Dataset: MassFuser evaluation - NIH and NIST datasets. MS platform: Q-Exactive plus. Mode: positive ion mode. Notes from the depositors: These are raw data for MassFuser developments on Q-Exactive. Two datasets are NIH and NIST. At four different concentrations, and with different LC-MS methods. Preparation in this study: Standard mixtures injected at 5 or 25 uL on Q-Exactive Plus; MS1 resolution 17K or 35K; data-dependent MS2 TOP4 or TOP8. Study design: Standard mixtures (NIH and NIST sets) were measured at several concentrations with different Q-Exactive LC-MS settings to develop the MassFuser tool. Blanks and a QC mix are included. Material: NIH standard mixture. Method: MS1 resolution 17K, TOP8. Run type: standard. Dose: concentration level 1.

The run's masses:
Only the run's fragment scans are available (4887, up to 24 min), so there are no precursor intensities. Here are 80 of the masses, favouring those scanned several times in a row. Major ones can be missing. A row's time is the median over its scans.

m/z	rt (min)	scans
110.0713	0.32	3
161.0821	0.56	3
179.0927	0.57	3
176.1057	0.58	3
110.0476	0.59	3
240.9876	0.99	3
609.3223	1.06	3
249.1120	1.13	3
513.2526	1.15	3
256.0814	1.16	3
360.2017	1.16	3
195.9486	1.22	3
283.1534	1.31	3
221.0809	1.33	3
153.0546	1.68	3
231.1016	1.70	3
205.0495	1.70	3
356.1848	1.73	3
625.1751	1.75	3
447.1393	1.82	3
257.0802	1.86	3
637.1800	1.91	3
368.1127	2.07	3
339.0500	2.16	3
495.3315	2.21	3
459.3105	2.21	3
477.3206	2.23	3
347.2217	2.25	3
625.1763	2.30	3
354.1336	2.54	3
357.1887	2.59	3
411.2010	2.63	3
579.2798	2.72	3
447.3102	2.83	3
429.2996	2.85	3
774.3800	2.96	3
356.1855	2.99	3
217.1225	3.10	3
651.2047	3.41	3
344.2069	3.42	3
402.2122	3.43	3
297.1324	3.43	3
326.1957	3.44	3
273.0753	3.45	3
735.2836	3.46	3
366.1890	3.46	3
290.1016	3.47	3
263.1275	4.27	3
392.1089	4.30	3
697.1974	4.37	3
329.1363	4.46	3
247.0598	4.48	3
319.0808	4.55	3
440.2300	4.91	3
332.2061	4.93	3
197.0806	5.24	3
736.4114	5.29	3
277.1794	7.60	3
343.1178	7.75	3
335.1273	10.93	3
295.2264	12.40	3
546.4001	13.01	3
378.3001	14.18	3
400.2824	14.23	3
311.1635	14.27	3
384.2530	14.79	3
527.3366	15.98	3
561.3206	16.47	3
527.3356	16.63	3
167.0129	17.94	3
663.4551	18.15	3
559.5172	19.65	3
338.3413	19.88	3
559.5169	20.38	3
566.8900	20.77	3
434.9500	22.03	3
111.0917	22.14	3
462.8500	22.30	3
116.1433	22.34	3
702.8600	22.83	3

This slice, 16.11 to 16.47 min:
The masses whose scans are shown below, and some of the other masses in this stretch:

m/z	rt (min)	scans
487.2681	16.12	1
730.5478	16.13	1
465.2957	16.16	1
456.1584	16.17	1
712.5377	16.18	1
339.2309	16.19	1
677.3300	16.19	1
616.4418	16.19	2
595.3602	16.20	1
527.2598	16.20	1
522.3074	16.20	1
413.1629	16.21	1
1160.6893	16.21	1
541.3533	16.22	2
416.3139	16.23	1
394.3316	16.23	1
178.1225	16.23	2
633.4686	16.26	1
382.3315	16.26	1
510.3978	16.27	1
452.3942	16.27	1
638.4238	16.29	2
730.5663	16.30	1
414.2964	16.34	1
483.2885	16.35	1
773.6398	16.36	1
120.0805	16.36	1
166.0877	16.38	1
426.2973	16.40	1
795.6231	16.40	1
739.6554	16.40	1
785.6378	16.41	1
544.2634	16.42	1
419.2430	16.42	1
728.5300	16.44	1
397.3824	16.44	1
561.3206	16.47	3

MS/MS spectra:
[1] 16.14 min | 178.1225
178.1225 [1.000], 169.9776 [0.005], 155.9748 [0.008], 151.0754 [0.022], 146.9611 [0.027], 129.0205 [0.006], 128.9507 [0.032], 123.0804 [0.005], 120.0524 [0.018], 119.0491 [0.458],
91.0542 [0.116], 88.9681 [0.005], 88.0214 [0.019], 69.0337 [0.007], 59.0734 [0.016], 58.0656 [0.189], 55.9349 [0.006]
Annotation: Ion formula C11H16NO+; adduct and structure open. Likely class: Benzene and substituted derivatives.
Assigned peaks:
58.0656: C3H8N+
91.0542: C7H7+ loss of C4H9NO
119.0491: C8H7O+ loss of C3H9N
178.1225: C11H16NO+ (precursor)
Possible structures for C11H16NO [M]+ (probability):
(3-formylphenyl)methyl-trimethylazanium, C[N+](C)(C)Cc1cccc(C=O)c1: 34%
(2-formylphenyl)methyl-trimethylazanium, C[N+](C)(C)Cc1ccccc1C=O: 27%
trimethyl(phenacyl)azanium, C[N+](C)(C)CC(=O)c1ccccc1: 16%
(4-formylphenyl)methyl-trimethylazanium, C[N+](C)(C)Cc1ccc(C=O)cc1: 4%
none of these: 19%

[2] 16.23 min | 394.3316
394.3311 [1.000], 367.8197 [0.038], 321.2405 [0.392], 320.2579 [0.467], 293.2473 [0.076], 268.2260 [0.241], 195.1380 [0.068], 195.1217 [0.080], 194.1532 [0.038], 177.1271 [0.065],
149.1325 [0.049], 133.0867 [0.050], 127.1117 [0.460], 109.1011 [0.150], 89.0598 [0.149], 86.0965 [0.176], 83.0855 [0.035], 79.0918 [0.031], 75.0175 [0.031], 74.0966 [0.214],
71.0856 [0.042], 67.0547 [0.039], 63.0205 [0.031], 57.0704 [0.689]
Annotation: Tentative composition C24H44NO3+.
Assigned peaks:
57.0704: C4H9+
67.0547: C5H7+
71.0856: C5H11+
74.0966: C4H12N+
83.0855: C6H11+
86.0965: C5H12N+
109.1011: C8H13+
127.1117: C8H15O+
149.1325: C11H17+
177.1271: C12H17O+
194.1532: C12H20NO+
195.1380: C12H19O2+
268.2260: C16H30NO2+
293.2473: C19H33O2+
320.2579: C20H34NO2+ loss of C4H10O
394.3311: C24H44NO3+ (precursor)

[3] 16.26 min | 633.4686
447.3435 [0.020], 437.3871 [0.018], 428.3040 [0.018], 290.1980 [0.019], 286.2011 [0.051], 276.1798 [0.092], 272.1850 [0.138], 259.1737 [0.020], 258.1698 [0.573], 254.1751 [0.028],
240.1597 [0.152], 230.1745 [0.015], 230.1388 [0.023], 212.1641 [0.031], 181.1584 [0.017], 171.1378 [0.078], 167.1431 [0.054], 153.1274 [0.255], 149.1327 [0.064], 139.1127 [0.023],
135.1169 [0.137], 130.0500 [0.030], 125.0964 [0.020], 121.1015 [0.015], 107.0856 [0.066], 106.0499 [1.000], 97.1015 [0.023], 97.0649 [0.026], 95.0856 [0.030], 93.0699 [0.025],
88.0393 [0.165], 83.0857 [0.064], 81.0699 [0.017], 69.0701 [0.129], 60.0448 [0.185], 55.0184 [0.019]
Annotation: Tentative composition C33H65N2O9+. This ion alone may not settle the call.
Assigned peaks:
60.0448: C2H6NO+
69.0701: C5H9+
83.0857: C6H11+
88.0393: C3H6NO2+
106.0499: C3H8NO3+
107.0856: C8H11+
135.1169: C10H15+
149.1327: C11H17+
153.1274: C10H17O+
167.1431: C11H19O+
171.1378: C10H19O2+
240.1597: C13H22NO3+
258.1698: C13H24NO4+
272.1850: C14H26NO4+
276.1798: C13H26NO5+
286.2011: C15H28NO4+

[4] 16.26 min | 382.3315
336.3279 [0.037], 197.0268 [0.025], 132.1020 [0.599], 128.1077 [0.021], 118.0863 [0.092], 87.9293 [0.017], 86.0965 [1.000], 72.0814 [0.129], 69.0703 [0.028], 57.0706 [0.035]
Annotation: Ion C23H44NO3+, likely [M+H]+ of C23H43NO3; structure open.
Assigned peaks:
72.0814: C4H10N+
86.0965: C5H12N+
118.0863: C5H12NO2+
132.1020: C6H14NO2+

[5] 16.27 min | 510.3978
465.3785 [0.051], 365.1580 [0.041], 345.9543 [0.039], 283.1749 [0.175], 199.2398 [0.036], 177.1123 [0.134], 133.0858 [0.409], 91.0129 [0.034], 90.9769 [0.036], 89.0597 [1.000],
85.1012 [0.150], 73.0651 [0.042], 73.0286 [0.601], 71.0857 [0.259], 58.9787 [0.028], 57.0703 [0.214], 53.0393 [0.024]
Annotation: Ion C26H56NO8+, likely [M+NH4]+ of C26H52O8; structure open.
Assigned peaks:
57.0703: C4H9+
71.0857: C5H11+
73.0286: C3H5O2+
73.0651: C4H9O+
85.1012: C6H13+
89.0597: C4H9O2+
133.0858: C6H13O3+
177.1123: C8H17O4+
283.1749: C12H27O7+
465.3785: C25H53O7+ loss of CH3NO
Possible structures for C26H52O8 [M+NH4]+ (probability):
CCCCCCCCCCCCCOCCOCCOCCOCCOCCOCCOC=O (in silico): 5%
CCCCCCCCCCCCCC(=O)OCCOCCOCCOCCOCCOCCO: 5%
none of these: 90%

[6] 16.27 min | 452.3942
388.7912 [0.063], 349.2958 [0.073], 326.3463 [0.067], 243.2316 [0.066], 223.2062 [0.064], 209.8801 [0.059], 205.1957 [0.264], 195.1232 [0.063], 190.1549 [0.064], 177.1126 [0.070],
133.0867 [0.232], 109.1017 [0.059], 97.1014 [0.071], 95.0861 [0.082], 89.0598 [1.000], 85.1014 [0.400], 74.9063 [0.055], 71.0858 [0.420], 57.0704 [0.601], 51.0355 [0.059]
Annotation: Ion C24H54NO6+, likely [M+NH4]+ of C24H50O6; structure open.
Assigned peaks:
57.0704: C4H9+
71.0858: C5H11+
85.1014: C6H13+
95.0861: C7H11+
97.1014: C7H13+
109.1017: C8H13+
195.1232: C8H19O5+
205.1957: C15H25+
223.2062: C15H27O+
243.2316: C15H31O2+
349.2958: C19H41O5+
Possible structures for C24H50O6 [M+NH4]+ (probability):
CCCCCCCCCCCCCCOCCOCCOCCOCCOCCO: 46%
none of these: 54%

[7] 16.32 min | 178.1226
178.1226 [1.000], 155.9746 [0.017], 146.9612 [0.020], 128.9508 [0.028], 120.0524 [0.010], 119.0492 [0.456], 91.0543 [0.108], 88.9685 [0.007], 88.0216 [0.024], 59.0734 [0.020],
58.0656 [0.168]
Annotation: Ion formula C11H16NO+; adduct and structure open. Likely class: Benzene and substituted derivatives.
Assigned peaks:
58.0656: C3H8N+
91.0543: C7H7+ loss of C4H9NO
119.0492: C8H7O+ loss of C3H9N
178.1226: C11H16NO+ (precursor)
Possible structures for C11H16NO [M]+ (probability):
(3-formylphenyl)methyl-trimethylazanium, C[N+](C)(C)Cc1cccc(C=O)c1: 34%
(2-formylphenyl)methyl-trimethylazanium, C[N+](C)(C)Cc1ccccc1C=O: 27%
trimethyl(phenacyl)azanium, C[N+](C)(C)CC(=O)c1ccccc1: 16%
(4-formylphenyl)methyl-trimethylazanium, C[N+](C)(C)Cc1ccc(C=O)cc1: 4%
none of these: 19%

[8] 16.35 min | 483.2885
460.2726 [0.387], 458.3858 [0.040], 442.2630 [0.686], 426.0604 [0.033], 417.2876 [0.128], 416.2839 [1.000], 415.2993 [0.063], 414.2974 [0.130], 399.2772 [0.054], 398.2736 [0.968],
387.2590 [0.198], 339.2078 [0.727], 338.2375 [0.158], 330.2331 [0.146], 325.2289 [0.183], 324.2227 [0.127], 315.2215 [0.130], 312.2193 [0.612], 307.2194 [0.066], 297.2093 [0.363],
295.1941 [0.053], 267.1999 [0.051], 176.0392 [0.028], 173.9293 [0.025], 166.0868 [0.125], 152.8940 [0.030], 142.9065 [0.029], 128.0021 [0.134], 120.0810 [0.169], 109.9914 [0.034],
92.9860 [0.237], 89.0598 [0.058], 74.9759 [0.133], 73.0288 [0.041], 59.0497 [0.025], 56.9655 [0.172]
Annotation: Fragments with one fitting formula: 120.0810 C8H10N+, 89.0598 C4H9O2+.

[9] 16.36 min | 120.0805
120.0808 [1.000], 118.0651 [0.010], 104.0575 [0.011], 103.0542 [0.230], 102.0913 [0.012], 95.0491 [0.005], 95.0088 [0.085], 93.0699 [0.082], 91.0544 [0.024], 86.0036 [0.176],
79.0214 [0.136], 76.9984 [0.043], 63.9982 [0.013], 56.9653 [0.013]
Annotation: Ion formula C8H10N+; adduct and structure open.

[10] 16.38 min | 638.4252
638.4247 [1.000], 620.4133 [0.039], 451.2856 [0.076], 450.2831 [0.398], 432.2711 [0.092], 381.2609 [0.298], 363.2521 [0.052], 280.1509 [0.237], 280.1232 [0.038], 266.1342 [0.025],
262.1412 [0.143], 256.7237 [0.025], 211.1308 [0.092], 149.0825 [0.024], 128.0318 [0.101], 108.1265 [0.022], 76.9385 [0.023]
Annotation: Tentative composition C33H61NNaO9+. This ion alone may not settle the call.
Assigned peaks:
128.0318: C3H7NNaO3+
211.1308: C10H20NaO3+
262.1412: C13H21NNaO3+
280.1509: C13H23NNaO4+
381.2609: C20H38NaO5+
432.2711: C23H39NNaO5+
450.2831: C23H41NNaO6+
620.4133: C33H59NNaO8+ loss of H2O
638.4247: C33H61NNaO9+ (precursor)

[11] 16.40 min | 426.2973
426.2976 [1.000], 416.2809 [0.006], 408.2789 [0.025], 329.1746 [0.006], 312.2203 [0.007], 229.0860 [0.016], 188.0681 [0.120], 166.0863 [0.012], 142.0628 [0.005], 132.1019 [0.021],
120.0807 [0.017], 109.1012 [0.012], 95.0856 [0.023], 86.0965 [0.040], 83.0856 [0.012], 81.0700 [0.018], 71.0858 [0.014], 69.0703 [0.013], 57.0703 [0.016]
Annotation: Candidate ion formulas, none certain: C20H45NO6P+ 0.55. The first would be C20H44NO6P as [M+H]+. Assuming C20H45NO6P+: peaks explained: 188.0681 C4H15NO5P+, 166.0863 C9H12NO2+, 142.0628 C3H13NO3P+, 132.1019 C6H14NO2+, 120.0807 C8H10N+, 109.1012 C8H13+, 95.0856 C7H11+, 86.0965 C5H12N+, 83.0856 C6H11+, 81.0700 C6H9+, 71.0858 C5H11+, 69.0703 C5H9+, 57.0703 C4H9+.

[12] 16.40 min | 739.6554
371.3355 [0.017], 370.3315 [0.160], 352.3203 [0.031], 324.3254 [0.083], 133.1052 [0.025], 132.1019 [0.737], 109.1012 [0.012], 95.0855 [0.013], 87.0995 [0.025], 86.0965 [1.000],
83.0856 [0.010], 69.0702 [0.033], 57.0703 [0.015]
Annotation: Ion formula C44H87N2O6+; adduct and structure open.
Assigned peaks:
86.0965: C5H12N+
132.1019: C6H14NO2+
324.3254: C21H42NO+
370.3315: C22H44NO3+

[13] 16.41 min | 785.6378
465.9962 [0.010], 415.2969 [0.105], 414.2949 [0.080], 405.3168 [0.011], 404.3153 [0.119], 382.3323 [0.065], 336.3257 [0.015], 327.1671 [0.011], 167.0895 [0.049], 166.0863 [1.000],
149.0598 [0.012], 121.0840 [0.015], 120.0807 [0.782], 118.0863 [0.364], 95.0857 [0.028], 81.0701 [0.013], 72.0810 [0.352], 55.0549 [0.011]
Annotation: Fragments with one fitting formula: 120.0807 C8H10N+, 118.0863 C5H12NO2+, 72.0810 C4H10N+.

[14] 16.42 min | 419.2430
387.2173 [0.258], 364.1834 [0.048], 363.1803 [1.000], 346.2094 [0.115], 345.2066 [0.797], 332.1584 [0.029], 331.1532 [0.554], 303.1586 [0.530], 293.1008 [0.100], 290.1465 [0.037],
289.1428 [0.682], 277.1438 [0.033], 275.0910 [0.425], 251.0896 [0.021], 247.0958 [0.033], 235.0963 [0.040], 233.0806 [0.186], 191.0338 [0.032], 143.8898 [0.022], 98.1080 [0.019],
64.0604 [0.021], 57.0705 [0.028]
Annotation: Ion C24H35O6+, likely [M+H]+ of C24H34O6; structure open.
Assigned peaks:
233.0806: C13H13O4+
275.0910: C15H15O5+
289.1428: C17H21O4+
293.1008: C15H17O6+
303.1586: C18H23O4+
331.1532: C19H23O5+ loss of C5H12O
345.2066: C21H29O4+ loss of C3H6O2
363.1803: C20H27O6+ loss of C4H8
387.2173: C23H31O5+ loss of CH4O

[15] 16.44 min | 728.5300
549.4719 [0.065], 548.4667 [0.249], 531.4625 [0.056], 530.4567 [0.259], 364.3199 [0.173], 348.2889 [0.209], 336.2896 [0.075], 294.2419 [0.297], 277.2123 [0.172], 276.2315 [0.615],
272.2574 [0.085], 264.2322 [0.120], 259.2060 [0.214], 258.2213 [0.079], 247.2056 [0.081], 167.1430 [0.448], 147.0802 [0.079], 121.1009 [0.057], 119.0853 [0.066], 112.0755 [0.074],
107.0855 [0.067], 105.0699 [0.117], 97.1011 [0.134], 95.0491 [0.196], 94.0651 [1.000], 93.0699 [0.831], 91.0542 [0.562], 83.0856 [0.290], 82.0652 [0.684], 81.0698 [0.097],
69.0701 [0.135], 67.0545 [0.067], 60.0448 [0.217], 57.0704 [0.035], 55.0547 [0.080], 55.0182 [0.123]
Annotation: Tentatively the lipid HexCer 34:3;O4 (C40H73NO10, [M+H]+).
Assigned peaks:
55.0182: C3H3O+
55.0547: C4H7+
60.0448: C2H6NO+
67.0545: C5H7+
69.0701: C5H9+
81.0698: C6H9+
82.0652: C5H8N+
83.0856: C6H11+
91.0542: C7H7+
93.0699: C7H9+
94.0651: C6H8N+
95.0491: C6H7O+
97.1011: C7H13+
105.0699: C8H9+
107.0855: C8H11+
112.0755: C6H10NO+
119.0853: C9H11+
121.1009: C9H13+
147.0802: C10H11O+
167.1430: C11H19O+
247.2056: C17H27O+
258.2213: C18H28N+
259.2060: C18H27O+
264.2322: C17H30NO+
272.2574: C16H34NO2+
276.2315: C18H30NO+
294.2419: C18H32NO2+
336.2896: C21H38NO2+
348.2889: C22H38NO2+
364.3199: C23H42NO2+
530.4567: C34H60NO3+
548.4667: C34H62NO4+

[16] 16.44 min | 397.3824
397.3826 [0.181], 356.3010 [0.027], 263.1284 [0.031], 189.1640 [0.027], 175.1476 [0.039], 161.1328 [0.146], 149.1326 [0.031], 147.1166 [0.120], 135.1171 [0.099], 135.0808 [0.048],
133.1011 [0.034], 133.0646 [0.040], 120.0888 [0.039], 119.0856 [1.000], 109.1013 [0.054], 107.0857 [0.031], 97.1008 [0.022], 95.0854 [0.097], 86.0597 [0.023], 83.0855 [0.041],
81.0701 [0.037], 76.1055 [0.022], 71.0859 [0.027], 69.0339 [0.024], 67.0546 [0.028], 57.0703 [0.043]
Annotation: Tentative composition C29H49+.
Assigned peaks:
57.0703: C4H9+
83.0855: C6H11+
95.0854: C7H11+
109.1013: C8H13+
119.0856: C9H11+
135.1171: C10H15+
147.1166: C11H15+
161.1328: C12H17+
397.3826: C29H49+ (precursor)

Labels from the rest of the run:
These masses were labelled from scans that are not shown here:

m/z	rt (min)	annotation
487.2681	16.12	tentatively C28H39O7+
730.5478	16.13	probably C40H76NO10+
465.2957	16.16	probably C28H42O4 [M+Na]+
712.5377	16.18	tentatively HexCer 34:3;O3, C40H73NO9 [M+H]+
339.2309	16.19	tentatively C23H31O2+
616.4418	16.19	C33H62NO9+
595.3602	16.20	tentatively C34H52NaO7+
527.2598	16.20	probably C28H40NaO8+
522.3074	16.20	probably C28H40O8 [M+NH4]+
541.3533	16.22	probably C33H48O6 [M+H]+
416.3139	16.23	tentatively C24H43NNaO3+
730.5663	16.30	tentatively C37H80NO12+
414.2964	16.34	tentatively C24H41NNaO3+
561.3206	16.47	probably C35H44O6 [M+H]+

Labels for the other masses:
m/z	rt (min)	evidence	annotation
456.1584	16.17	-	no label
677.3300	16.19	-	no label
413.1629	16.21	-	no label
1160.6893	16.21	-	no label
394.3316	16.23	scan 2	tentatively C24H44NO3+
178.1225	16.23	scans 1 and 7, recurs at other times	C11H16NO+ (perhaps background, or a peak's tail)
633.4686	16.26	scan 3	tentatively C33H65N2O9+
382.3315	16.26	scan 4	probably C23H43NO3 [M+H]+
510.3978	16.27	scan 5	probably C26H52O8 [M+NH4]+
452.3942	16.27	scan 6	probably C24H50O6 [M+NH4]+
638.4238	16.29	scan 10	tentatively C33H61NNaO9+
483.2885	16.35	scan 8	no label
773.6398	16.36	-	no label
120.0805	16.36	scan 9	probably C8H10N+
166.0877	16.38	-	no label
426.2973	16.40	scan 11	no label
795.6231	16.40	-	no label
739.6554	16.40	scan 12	C44H87N2O6+
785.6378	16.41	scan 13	no label
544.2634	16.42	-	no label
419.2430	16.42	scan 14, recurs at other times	probably C24H34O6 [M+H]+ (perhaps background, or a peak's tail)
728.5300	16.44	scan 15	tentatively HexCer 34:3;O4, C40H73NO10 [M+H]+
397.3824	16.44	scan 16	tentatively C29H49+